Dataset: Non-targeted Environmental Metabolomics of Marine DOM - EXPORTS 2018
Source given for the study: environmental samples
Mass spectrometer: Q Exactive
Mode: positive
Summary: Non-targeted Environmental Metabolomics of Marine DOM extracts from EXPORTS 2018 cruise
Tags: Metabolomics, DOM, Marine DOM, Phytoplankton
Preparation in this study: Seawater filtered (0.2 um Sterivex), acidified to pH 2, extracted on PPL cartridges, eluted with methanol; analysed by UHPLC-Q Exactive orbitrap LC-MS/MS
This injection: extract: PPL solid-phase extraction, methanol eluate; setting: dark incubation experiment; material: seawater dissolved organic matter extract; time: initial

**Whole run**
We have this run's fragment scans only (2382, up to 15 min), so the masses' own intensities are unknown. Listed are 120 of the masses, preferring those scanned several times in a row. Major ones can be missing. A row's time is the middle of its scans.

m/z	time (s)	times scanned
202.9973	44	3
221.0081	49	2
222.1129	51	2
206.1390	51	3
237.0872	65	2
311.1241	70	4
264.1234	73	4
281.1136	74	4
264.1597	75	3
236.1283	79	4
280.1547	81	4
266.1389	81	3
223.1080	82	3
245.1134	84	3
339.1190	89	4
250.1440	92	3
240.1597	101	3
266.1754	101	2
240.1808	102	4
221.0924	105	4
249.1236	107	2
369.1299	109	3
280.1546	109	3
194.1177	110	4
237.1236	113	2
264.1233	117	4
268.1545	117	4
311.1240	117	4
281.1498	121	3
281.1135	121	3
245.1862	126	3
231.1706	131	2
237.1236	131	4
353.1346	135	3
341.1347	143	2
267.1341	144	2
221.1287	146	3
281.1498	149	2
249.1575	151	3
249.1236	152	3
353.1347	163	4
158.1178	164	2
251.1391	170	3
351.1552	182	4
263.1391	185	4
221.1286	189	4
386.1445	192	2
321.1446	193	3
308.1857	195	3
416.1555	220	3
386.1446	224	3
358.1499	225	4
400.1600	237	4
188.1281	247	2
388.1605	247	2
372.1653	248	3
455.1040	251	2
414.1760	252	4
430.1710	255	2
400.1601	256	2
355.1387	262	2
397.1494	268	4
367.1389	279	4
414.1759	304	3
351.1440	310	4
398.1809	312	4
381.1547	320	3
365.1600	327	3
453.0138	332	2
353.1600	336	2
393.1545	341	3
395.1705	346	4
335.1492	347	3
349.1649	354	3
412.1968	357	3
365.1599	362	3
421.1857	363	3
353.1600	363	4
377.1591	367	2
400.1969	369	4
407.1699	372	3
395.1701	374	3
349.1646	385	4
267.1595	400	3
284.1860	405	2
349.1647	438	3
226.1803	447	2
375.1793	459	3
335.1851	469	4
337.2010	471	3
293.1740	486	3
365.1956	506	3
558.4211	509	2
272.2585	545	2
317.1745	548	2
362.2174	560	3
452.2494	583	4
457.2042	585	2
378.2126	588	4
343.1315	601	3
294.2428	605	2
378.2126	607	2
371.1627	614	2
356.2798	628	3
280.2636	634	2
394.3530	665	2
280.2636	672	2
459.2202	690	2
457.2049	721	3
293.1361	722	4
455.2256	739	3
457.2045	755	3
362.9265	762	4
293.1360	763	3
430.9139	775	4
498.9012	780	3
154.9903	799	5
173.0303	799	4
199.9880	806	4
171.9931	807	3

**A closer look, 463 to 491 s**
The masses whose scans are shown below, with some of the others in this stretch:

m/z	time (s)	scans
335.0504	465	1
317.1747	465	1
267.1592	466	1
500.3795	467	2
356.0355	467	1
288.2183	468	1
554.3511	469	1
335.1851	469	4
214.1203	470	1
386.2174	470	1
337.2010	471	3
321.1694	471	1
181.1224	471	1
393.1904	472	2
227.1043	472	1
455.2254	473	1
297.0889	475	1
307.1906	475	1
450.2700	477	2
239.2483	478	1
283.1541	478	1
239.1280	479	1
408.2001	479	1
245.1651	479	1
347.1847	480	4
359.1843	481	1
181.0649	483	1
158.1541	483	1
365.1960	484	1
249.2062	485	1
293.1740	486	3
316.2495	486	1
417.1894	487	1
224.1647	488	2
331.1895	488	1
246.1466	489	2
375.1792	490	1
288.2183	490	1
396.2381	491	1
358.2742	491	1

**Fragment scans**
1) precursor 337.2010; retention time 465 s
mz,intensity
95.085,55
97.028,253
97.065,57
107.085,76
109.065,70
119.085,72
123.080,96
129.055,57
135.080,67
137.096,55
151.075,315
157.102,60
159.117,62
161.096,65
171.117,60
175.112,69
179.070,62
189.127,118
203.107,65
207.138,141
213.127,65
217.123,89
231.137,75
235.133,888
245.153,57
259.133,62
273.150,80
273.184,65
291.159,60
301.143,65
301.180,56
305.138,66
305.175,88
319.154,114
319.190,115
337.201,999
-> C19H29O5+; most likely C19H28O5 as [M+H]+. No structure assigned. Estimated probability 0.82.
Fragment ions: m/z 95.085 C7H11+; m/z 97.028 C5H5O2+; m/z 97.065 C6H9O+; m/z 107.085 C8H11+; m/z 109.065 C7H9O+; m/z 119.085 C9H11+; m/z 129.055 C6H9O3+; m/z 135.080 C9H11O+; m/z 137.096 C9H13O+; m/z 151.075 C9H11O2+; m/z 157.102 C12H13+; m/z 159.117 C12H15+; m/z 161.096 C11H13O+; m/z 171.117 C13H15+; m/z 175.112 C12H15O+; m/z 179.070 C10H11O3+; m/z 189.127 C13H17O+; m/z 203.107 C13H15O2+; m/z 207.138 C13H19O2+; m/z 217.123 C14H17O2+; m/z 231.137 C15H19O2+; m/z 235.133 C14H19O3+; m/z 259.133 C16H19O3+; m/z 291.159 C17H23O4+; m/z 301.180 C19H25O3+; m/z 305.175 C18H25O4+; m/z 319.190 C19H27O4+; m/z 337.201 C19H29O5+ (precursor)

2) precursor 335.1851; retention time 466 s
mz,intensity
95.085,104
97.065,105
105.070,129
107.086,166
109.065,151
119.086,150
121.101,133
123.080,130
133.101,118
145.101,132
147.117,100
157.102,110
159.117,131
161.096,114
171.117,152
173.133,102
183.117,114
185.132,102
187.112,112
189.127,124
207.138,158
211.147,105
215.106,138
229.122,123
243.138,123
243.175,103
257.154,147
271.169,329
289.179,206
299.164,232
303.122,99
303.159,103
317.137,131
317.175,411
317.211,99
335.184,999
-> The ion is C19H27O5+. Estimated probability 1.00.
Fragment ions: m/z 95.085 C7H11+; m/z 97.065 C6H9O+; m/z 105.070 C8H9+; m/z 107.086 C8H11+; m/z 109.065 C7H9O+; m/z 119.086 C9H11+; m/z 121.101 C9H13+; m/z 133.101 C10H13+; m/z 145.101 C11H13+; m/z 147.117 C11H15+; m/z 157.102 C12H13+; m/z 159.117 C12H15+; m/z 161.096 C11H13O+; m/z 171.117 C13H15+; m/z 173.133 C13H17+; m/z 183.117 C14H15+; m/z 185.132 C14H17+; m/z 187.112 C13H15O+; m/z 189.127 C13H17O+; m/z 207.138 C13H19O2+; m/z 211.147 C16H19+; m/z 215.106 C14H15O2+; m/z 229.122 C15H17O2+; m/z 243.138 C16H19O2+; m/z 243.175 C17H23O+; m/z 257.154 C17H21O2+; m/z 271.169 C18H23O2+; m/z 289.179 C18H25O3+; m/z 299.164 C19H23O3+; m/z 303.159 C18H23O4+; m/z 317.175 C19H25O4+; m/z 335.184 C19H27O5+ (precursor)

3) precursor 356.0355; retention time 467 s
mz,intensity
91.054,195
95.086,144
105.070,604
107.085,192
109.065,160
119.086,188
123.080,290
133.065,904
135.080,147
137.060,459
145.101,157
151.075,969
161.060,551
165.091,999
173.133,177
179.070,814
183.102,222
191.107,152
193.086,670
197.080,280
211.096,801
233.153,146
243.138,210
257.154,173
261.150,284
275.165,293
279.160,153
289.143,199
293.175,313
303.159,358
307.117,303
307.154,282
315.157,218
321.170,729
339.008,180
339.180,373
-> Formula candidates: C15H15ClNO5S+, score 0.25. Precursor loses NH3 to 339.008. Low-mass fragments fit 151.075 C9H11O2+, 145.101 C11H13+, 137.060 C8H9O2+, 135.080 C9H11O+, 119.086 C9H11+, 109.065 C7H9O+, 107.085 C8H11+, 105.070 C8H9+, 95.086 C7H11+, 91.054 C7H7+.

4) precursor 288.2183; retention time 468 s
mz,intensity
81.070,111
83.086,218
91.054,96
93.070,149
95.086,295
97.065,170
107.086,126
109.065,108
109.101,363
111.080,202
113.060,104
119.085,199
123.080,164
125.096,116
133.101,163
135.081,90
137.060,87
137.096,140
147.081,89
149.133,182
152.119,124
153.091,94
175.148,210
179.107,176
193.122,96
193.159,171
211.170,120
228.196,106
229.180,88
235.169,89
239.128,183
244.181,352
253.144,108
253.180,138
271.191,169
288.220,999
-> Ion formula probably C16H26N5+. This ion alone may not settle the call.

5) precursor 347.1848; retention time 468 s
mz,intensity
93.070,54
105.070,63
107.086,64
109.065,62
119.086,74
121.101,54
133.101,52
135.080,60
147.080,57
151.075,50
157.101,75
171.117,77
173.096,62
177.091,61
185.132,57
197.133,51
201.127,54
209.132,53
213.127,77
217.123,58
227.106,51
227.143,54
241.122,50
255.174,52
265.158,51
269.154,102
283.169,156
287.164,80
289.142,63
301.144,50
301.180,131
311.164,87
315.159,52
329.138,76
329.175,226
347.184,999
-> The ion is C20H27O5+. Estimated probability 0.97.
Fragment ions: m/z 93.070 C7H9+; m/z 105.070 C8H9+; m/z 107.086 C8H11+; m/z 109.065 C7H9O+; m/z 119.086 C9H11+; m/z 121.101 C9H13+; m/z 133.101 C10H13+; m/z 135.080 C9H11O+; m/z 147.080 C10H11O+; m/z 151.075 C9H11O2+; m/z 157.101 C12H13+; m/z 171.117 C13H15+; m/z 173.096 C12H13O+; m/z 177.091 C11H13O2+; m/z 185.132 C14H17+; m/z 197.133 C15H17+; m/z 201.127 C14H17O+; m/z 209.132 C16H17+; m/z 213.127 C15H17O+; m/z 217.123 C14H17O2+; m/z 227.106 C15H15O2+; m/z 227.143 C16H19O+; m/z 241.122 C16H17O2+; m/z 255.174 C18H23O+; m/z 265.158 C19H21O+; m/z 269.154 C18H21O2+; m/z 283.169 C19H23O2+; m/z 287.164 C18H23O3+; m/z 301.144 C18H21O4+; m/z 301.180 C19H25O3+; m/z 311.164 C20H23O3+; m/z 315.159 C19H23O4+; m/z 329.175 C20H25O4+; m/z 347.184 C20H27O5+ (precursor)

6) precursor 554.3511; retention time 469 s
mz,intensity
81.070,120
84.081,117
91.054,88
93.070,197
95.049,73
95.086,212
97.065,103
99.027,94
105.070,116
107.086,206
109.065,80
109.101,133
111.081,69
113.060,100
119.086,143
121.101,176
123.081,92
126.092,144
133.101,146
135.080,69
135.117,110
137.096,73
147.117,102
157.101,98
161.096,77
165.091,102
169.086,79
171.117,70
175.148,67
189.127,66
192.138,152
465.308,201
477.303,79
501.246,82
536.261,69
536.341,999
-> Ion formula probably C30H52NO6S+. Estimated probability 0.89.
Fragment ions: m/z 81.070 C6H9+; m/z 84.081 C5H10N+; m/z 91.054 C7H7+; m/z 93.070 C7H9+; m/z 95.049 C6H7O+; m/z 95.086 C7H11+; m/z 97.065 C6H9O+; m/z 99.027 C5H7S+; m/z 105.070 C8H9+; m/z 107.086 C8H11+; m/z 109.065 C7H9O+; m/z 109.101 C8H13+; m/z 111.081 C7H11O+; m/z 113.060 C6H9O2+; m/z 119.086 C9H11+; m/z 121.101 C9H13+; m/z 126.092 C7H12NO+; m/z 133.101 C10H13+; m/z 135.080 C9H11O+; m/z 135.117 C10H15+; m/z 137.096 C9H13O+; m/z 147.117 C11H15+; m/z 157.101 C12H13+; m/z 161.096 C11H13O+; m/z 165.091 C10H13O2+; m/z 169.086 C9H13O3+; m/z 171.117 C13H15+; m/z 175.148 C13H19+; m/z 189.127 C13H17O+; m/z 192.138 C12H18NO+; m/z 477.303 C28H45O4S+; m/z 536.341 C30H50NO5S+

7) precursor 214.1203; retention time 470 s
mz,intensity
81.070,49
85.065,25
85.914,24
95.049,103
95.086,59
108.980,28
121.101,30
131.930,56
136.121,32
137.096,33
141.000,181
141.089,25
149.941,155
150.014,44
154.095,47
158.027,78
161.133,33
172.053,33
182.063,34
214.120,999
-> The ion is C12H17NNaO+. This ion alone may not settle the call.

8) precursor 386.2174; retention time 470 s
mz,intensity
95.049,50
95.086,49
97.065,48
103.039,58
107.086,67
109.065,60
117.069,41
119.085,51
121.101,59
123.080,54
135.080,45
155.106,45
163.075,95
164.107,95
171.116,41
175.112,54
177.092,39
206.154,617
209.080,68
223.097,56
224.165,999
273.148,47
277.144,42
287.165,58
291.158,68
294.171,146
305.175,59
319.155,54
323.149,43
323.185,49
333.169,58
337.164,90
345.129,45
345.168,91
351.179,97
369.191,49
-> The ion is C19H32NO7+. Estimated probability 0.99.
Fragment ions: m/z 95.049 C6H7O+; m/z 95.086 C7H11+; m/z 97.065 C6H9O+; m/z 103.039 C4H7O3+; m/z 107.086 C8H11+; m/z 109.065 C7H9O+; m/z 117.069 C9H9+; m/z 119.085 C9H11+; m/z 121.101 C9H13+; m/z 135.080 C9H11O+; m/z 155.106 C9H15O2+; m/z 163.075 C10H11O2+; m/z 164.107 C10H14NO+; m/z 171.116 C13H15+; m/z 175.112 C12H15O+; m/z 206.154 C13H20NO+; m/z 209.080 C11H13O4+; m/z 223.097 C12H15O4+; m/z 224.165 C13H22NO2+; m/z 273.148 C17H21O3+; m/z 277.144 C16H21O4+; m/z 287.165 C18H23O3+; m/z 291.158 C17H23O4+; m/z 294.171 C16H24NO4+; m/z 305.175 C18H25O4+; m/z 319.155 C18H23O5+; m/z 323.149 C17H23O6+; m/z 323.185 C18H27O5+; m/z 333.169 C19H25O5+; m/z 337.164 C18H25O6+; m/z 351.179 C19H27O6+; m/z 369.191 C19H29O7+

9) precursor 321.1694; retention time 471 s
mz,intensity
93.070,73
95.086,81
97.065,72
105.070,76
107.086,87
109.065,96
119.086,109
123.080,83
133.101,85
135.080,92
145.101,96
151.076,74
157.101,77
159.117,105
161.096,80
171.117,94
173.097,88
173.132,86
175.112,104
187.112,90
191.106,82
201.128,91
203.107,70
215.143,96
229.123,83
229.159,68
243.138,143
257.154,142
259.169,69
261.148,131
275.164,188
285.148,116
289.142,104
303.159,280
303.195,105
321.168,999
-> The ion is C18H25O5+. Estimated probability 1.00.
Fragment ions: m/z 93.070 C7H9+; m/z 95.086 C7H11+; m/z 97.065 C6H9O+; m/z 105.070 C8H9+; m/z 107.086 C8H11+; m/z 109.065 C7H9O+; m/z 119.086 C9H11+; m/z 133.101 C10H13+; m/z 135.080 C9H11O+; m/z 145.101 C11H13+; m/z 151.076 C9H11O2+; m/z 157.101 C12H13+; m/z 159.117 C12H15+; m/z 161.096 C11H13O+; m/z 171.117 C13H15+; m/z 173.097 C12H13O+; m/z 173.132 C13H17+; m/z 175.112 C12H15O+; m/z 187.112 C13H15O+; m/z 191.106 C12H15O2+; m/z 201.128 C14H17O+; m/z 203.107 C13H15O2+; m/z 215.143 C15H19O+; m/z 229.123 C15H17O2+; m/z 229.159 C16H21O+; m/z 243.138 C16H19O2+; m/z 257.154 C17H21O2+; m/z 259.169 C17H23O2+; m/z 261.148 C16H21O3+; m/z 275.164 C17H23O3+; m/z 285.148 C18H21O3+; m/z 303.159 C18H23O4+; m/z 321.168 C18H25O5+ (precursor)

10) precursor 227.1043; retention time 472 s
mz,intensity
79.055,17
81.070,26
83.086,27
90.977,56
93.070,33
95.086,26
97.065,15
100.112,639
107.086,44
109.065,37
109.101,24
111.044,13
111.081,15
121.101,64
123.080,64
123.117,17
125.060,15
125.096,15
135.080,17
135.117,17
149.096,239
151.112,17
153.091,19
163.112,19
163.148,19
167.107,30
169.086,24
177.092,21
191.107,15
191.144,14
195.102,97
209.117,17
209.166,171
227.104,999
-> The ion is C13H16NaO2+. This ion alone may not settle the call.

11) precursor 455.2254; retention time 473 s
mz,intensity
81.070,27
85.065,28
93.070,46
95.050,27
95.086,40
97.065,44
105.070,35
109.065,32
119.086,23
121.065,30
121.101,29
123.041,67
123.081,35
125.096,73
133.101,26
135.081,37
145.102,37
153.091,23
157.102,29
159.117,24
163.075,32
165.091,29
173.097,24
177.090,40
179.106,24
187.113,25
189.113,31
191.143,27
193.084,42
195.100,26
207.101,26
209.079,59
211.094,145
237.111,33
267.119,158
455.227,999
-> Ion formula probably C21H36NaO9+. Estimated probability 0.56.
Fragment ions: m/z 81.070 C6H9+; m/z 85.065 C5H9O+; m/z 93.070 C7H9+; m/z 95.050 C6H7O+; m/z 95.086 C7H11+; m/z 97.065 C6H9O+; m/z 105.070 C8H9+; m/z 109.065 C7H9O+; m/z 119.086 C9H11+; m/z 121.065 C8H9O+; m/z 121.101 C9H13+; m/z 123.041 C5H8NaO2+; m/z 125.096 C8H13O+; m/z 133.101 C10H13+; m/z 135.081 C9H11O+; m/z 145.102 C11H13+; m/z 153.091 C9H13O2+; m/z 157.102 C12H13+; m/z 159.117 C12H15+; m/z 163.075 C10H11O2+; m/z 165.091 C10H13O2+; m/z 173.097 C12H13O+; m/z 177.090 C11H13O2+; m/z 179.106 C11H15O2+; m/z 187.113 C13H15O+; m/z 189.113 C9H17O4+; m/z 191.143 C13H19O+; m/z 193.084 C9H14NaO3+; m/z 207.101 C12H15O3+; m/z 209.079 C9H14NaO4+; m/z 211.094 C9H16NaO4+; m/z 237.111 C11H18NaO4+; m/z 455.227 C21H36NaO9+ (precursor)

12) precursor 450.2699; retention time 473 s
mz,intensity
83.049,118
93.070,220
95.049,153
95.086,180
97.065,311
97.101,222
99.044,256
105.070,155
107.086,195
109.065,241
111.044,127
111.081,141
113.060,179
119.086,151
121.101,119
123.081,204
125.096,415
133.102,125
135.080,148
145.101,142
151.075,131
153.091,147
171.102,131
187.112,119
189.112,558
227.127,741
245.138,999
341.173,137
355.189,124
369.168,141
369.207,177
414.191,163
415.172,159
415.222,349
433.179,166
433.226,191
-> Ion formula probably C21H40NO9+. Estimated probability 0.57.
Fragment ions: m/z 83.049 C5H7O+; m/z 93.070 C7H9+; m/z 95.049 C6H7O+; m/z 95.086 C7H11+; m/z 97.065 C6H9O+; m/z 97.101 C7H13+; m/z 99.044 C5H7O2+; m/z 105.070 C8H9+; m/z 107.086 C8H11+; m/z 109.065 C7H9O+; m/z 111.044 C6H7O2+; m/z 111.081 C7H11O+; m/z 113.060 C6H9O2+; m/z 119.086 C9H11+; m/z 121.101 C9H13+; m/z 125.096 C8H13O+; m/z 133.102 C10H13+; m/z 135.080 C9H11O+; m/z 145.101 C11H13+; m/z 151.075 C9H11O2+; m/z 153.091 C9H13O2+; m/z 171.102 C9H15O3+; m/z 187.112 C13H15O+; m/z 189.112 C9H17O4+; m/z 227.127 C12H19O4+; m/z 245.138 C12H21O5+

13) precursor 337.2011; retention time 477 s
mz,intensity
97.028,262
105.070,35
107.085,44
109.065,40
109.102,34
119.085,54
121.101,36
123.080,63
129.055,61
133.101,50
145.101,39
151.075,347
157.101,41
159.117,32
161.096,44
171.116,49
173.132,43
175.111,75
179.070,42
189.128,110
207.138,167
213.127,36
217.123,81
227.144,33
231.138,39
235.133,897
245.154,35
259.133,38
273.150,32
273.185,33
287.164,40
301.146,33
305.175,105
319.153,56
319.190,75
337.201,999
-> The ion is C19H29O5+. Estimated probability 1.00.
Fragment ions: m/z 97.028 C5H5O2+; m/z 107.085 C8H11+; m/z 109.065 C7H9O+; m/z 119.085 C9H11+; m/z 121.101 C9H13+; m/z 129.055 C6H9O3+; m/z 133.101 C10H13+; m/z 145.101 C11H13+; m/z 151.075 C9H11O2+; m/z 157.101 C12H13+; m/z 161.096 C11H13O+; m/z 171.116 C13H15+; m/z 173.132 C13H17+; m/z 175.111 C12H15O+; m/z 179.070 C10H11O3+; m/z 189.128 C13H17O+; m/z 207.138 C13H19O2+; m/z 217.123 C14H17O2+; m/z 231.138 C15H19O2+; m/z 235.133 C14H19O3+; m/z 259.133 C16H19O3+; m/z 287.164 C18H23O3+; m/z 305.175 C18H25O4+; m/z 319.190 C19H27O4+; m/z 337.201 C19H29O5+ (precursor)

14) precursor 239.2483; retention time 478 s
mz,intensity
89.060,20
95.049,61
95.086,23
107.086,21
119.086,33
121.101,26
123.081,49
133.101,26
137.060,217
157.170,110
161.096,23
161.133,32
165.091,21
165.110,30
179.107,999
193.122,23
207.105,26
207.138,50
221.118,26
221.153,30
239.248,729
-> Low-mass fragments fit 157.170 C9H21N2+.

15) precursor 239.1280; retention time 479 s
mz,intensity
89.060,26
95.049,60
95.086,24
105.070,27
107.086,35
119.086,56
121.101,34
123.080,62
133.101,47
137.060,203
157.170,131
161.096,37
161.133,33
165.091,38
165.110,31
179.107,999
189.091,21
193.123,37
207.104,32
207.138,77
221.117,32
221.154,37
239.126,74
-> C13H19O4+; most likely C13H18O4 as [M+H]+. No structure assigned. Estimated probability 0.93.
Fragment ions: m/z 95.049 C6H7O+; m/z 119.086 C9H11+; m/z 133.101 C10H13+; m/z 137.060 C8H9O2+; m/z 179.107 C11H15O2+; m/z 239.126 C13H19O4+ (precursor)

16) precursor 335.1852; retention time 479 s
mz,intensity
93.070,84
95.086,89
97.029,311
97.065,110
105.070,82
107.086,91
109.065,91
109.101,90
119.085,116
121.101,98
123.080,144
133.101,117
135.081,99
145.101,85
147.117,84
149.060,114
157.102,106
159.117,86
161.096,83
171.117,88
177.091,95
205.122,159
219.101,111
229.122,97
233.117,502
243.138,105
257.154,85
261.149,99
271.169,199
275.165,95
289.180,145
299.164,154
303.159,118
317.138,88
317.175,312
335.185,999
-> The ion is C19H27O5+. Estimated probability 1.00.
Fragment ions: m/z 93.070 C7H9+; m/z 95.086 C7H11+; m/z 97.029 C5H5O2+; m/z 97.065 C6H9O+; m/z 105.070 C8H9+; m/z 107.086 C8H11+; m/z 109.065 C7H9O+; m/z 109.101 C8H13+; m/z 119.085 C9H11+; m/z 121.101 C9H13+; m/z 133.101 C10H13+; m/z 135.081 C9H11O+; m/z 145.101 C11H13+; m/z 147.117 C11H15+; m/z 149.060 C9H9O2+; m/z 157.102 C12H13+; m/z 159.117 C12H15+; m/z 161.096 C11H13O+; m/z 171.117 C13H15+; m/z 177.091 C11H13O2+; m/z 205.122 C13H17O2+; m/z 219.101 C13H15O3+; m/z 229.122 C15H17O2+; m/z 233.117 C14H17O3+; m/z 243.138 C16H19O2+; m/z 257.154 C17H21O2+; m/z 261.149 C16H21O3+; m/z 271.169 C18H23O2+; m/z 275.165 C17H23O3+; m/z 289.180 C18H25O3+; m/z 299.164 C19H23O3+; m/z 303.159 C18H23O4+; m/z 317.175 C19H25O4+; m/z 335.185 C19H27O5+ (precursor)

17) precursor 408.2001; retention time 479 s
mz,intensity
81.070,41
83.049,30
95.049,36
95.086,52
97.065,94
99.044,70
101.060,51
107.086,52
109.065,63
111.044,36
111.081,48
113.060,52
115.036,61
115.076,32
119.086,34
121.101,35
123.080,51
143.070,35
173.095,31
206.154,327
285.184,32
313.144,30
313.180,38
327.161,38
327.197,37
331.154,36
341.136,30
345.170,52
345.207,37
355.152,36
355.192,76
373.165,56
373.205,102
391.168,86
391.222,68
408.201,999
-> Low-mass fragments fit 143.070 C7H11O3+, 121.101 C9H13+, 119.086 C9H11+, 115.076 C6H11O2+, 113.060 C6H9O2+, 111.081 C7H11O+, 111.044 C6H7O2+, 109.065 C7H9O+, 107.086 C8H11+, 101.060 C5H9O2+, 99.044 C5H7O2+, 97.065 C6H9O+, 95.086 C7H11+, 95.049 C6H7O+, 83.049 C5H7O+, 81.070 C6H9+.

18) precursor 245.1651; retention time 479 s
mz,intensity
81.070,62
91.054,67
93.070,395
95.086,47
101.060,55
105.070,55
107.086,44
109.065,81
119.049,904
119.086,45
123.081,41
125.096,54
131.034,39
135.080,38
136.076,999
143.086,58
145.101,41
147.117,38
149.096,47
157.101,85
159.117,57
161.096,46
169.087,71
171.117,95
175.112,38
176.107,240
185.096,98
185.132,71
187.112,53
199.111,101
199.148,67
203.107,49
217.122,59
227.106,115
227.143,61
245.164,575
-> The ion is C15H21N2O+. Estimated probability 0.91.
Fragment ions: m/z 81.070 C6H9+; m/z 91.054 C7H7+; m/z 93.070 C7H9+; m/z 95.086 C7H11+; m/z 105.070 C8H9+; m/z 107.086 C8H11+; m/z 109.065 C7H9O+; m/z 119.049 C8H7O+; m/z 119.086 C9H11+; m/z 125.096 C8H13O+; m/z 136.076 C8H10NO+; m/z 143.086 C11H11+; m/z 145.101 C11H13+; m/z 149.096 C10H13O+; m/z 157.101 C12H13+; m/z 159.117 C12H15+; m/z 161.096 C11H13O+; m/z 171.117 C13H15+; m/z 176.107 C11H14NO+; m/z 185.096 C13H13O+; m/z 185.132 C14H17+; m/z 187.112 C13H15O+; m/z 199.111 C14H15O+; m/z 245.164 C15H21N2O+ (precursor)

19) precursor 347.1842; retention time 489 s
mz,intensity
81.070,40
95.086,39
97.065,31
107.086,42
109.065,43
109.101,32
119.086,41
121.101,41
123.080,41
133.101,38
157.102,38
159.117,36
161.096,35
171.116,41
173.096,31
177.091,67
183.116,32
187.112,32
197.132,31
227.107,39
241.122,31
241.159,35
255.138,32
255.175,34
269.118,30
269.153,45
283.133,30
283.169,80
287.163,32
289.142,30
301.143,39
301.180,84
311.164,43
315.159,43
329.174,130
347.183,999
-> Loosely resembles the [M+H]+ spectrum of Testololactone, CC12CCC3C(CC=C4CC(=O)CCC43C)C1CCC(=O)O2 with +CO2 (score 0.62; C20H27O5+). Precursor loses H2O to 329.174, CH4O to 315.159, 2 H2O to 311.164, CH2O2 + H2O to 283.169. Low-mass fragments fit 159.117 C12H15+, 157.102 C12H13+, 133.101 C10H13+, 121.101 C9H13+, 119.086 C9H11+, 109.101 C8H13+, 109.065 C7H9O+, 107.086 C8H11+, 97.065 C6H9O+, 95.086 C7H11+, 81.070 C6H9+.

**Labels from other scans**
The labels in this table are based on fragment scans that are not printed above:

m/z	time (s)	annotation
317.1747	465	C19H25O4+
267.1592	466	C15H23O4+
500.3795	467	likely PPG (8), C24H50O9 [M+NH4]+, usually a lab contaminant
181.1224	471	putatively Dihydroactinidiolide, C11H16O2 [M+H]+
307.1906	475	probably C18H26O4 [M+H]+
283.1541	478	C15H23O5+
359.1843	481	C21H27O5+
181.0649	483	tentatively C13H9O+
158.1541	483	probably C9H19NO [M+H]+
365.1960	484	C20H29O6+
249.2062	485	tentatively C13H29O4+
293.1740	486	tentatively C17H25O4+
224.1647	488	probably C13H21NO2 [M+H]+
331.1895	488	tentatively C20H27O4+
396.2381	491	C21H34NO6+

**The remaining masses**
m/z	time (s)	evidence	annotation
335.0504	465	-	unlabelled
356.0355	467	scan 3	unlabelled
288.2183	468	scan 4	tentatively C16H26N5+
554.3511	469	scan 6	tentatively C30H52NO6S+
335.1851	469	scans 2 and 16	C19H27O5+
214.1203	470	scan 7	probably C12H17NNaO+
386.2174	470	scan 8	C19H32NO7+
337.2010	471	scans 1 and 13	probably C19H28O5 [M+H]+
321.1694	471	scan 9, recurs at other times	C18H25O5+ (perhaps background, or a peak's tail)
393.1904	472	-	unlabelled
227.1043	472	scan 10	probably C13H16NaO2+
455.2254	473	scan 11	tentatively C21H36NaO9+
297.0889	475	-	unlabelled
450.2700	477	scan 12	tentatively C21H40NO9+
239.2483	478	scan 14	unlabelled
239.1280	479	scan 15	probably C13H18O4 [M+H]+
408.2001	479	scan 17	unlabelled
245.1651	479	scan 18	C15H21N2O+
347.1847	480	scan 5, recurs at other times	C20H27O5+ (perhaps background, or a peak's tail)
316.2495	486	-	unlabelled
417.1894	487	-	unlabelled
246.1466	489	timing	probably [M+Na]+ of the molecule that gives 224.1647 (C13H21NO2)
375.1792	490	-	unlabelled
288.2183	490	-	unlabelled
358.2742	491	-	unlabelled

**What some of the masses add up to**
- At 488 s, 2 masses probably come from one molecule, C13H21NO2: 224.1647 [M+H]+ and 246.1466 [M+Na]+.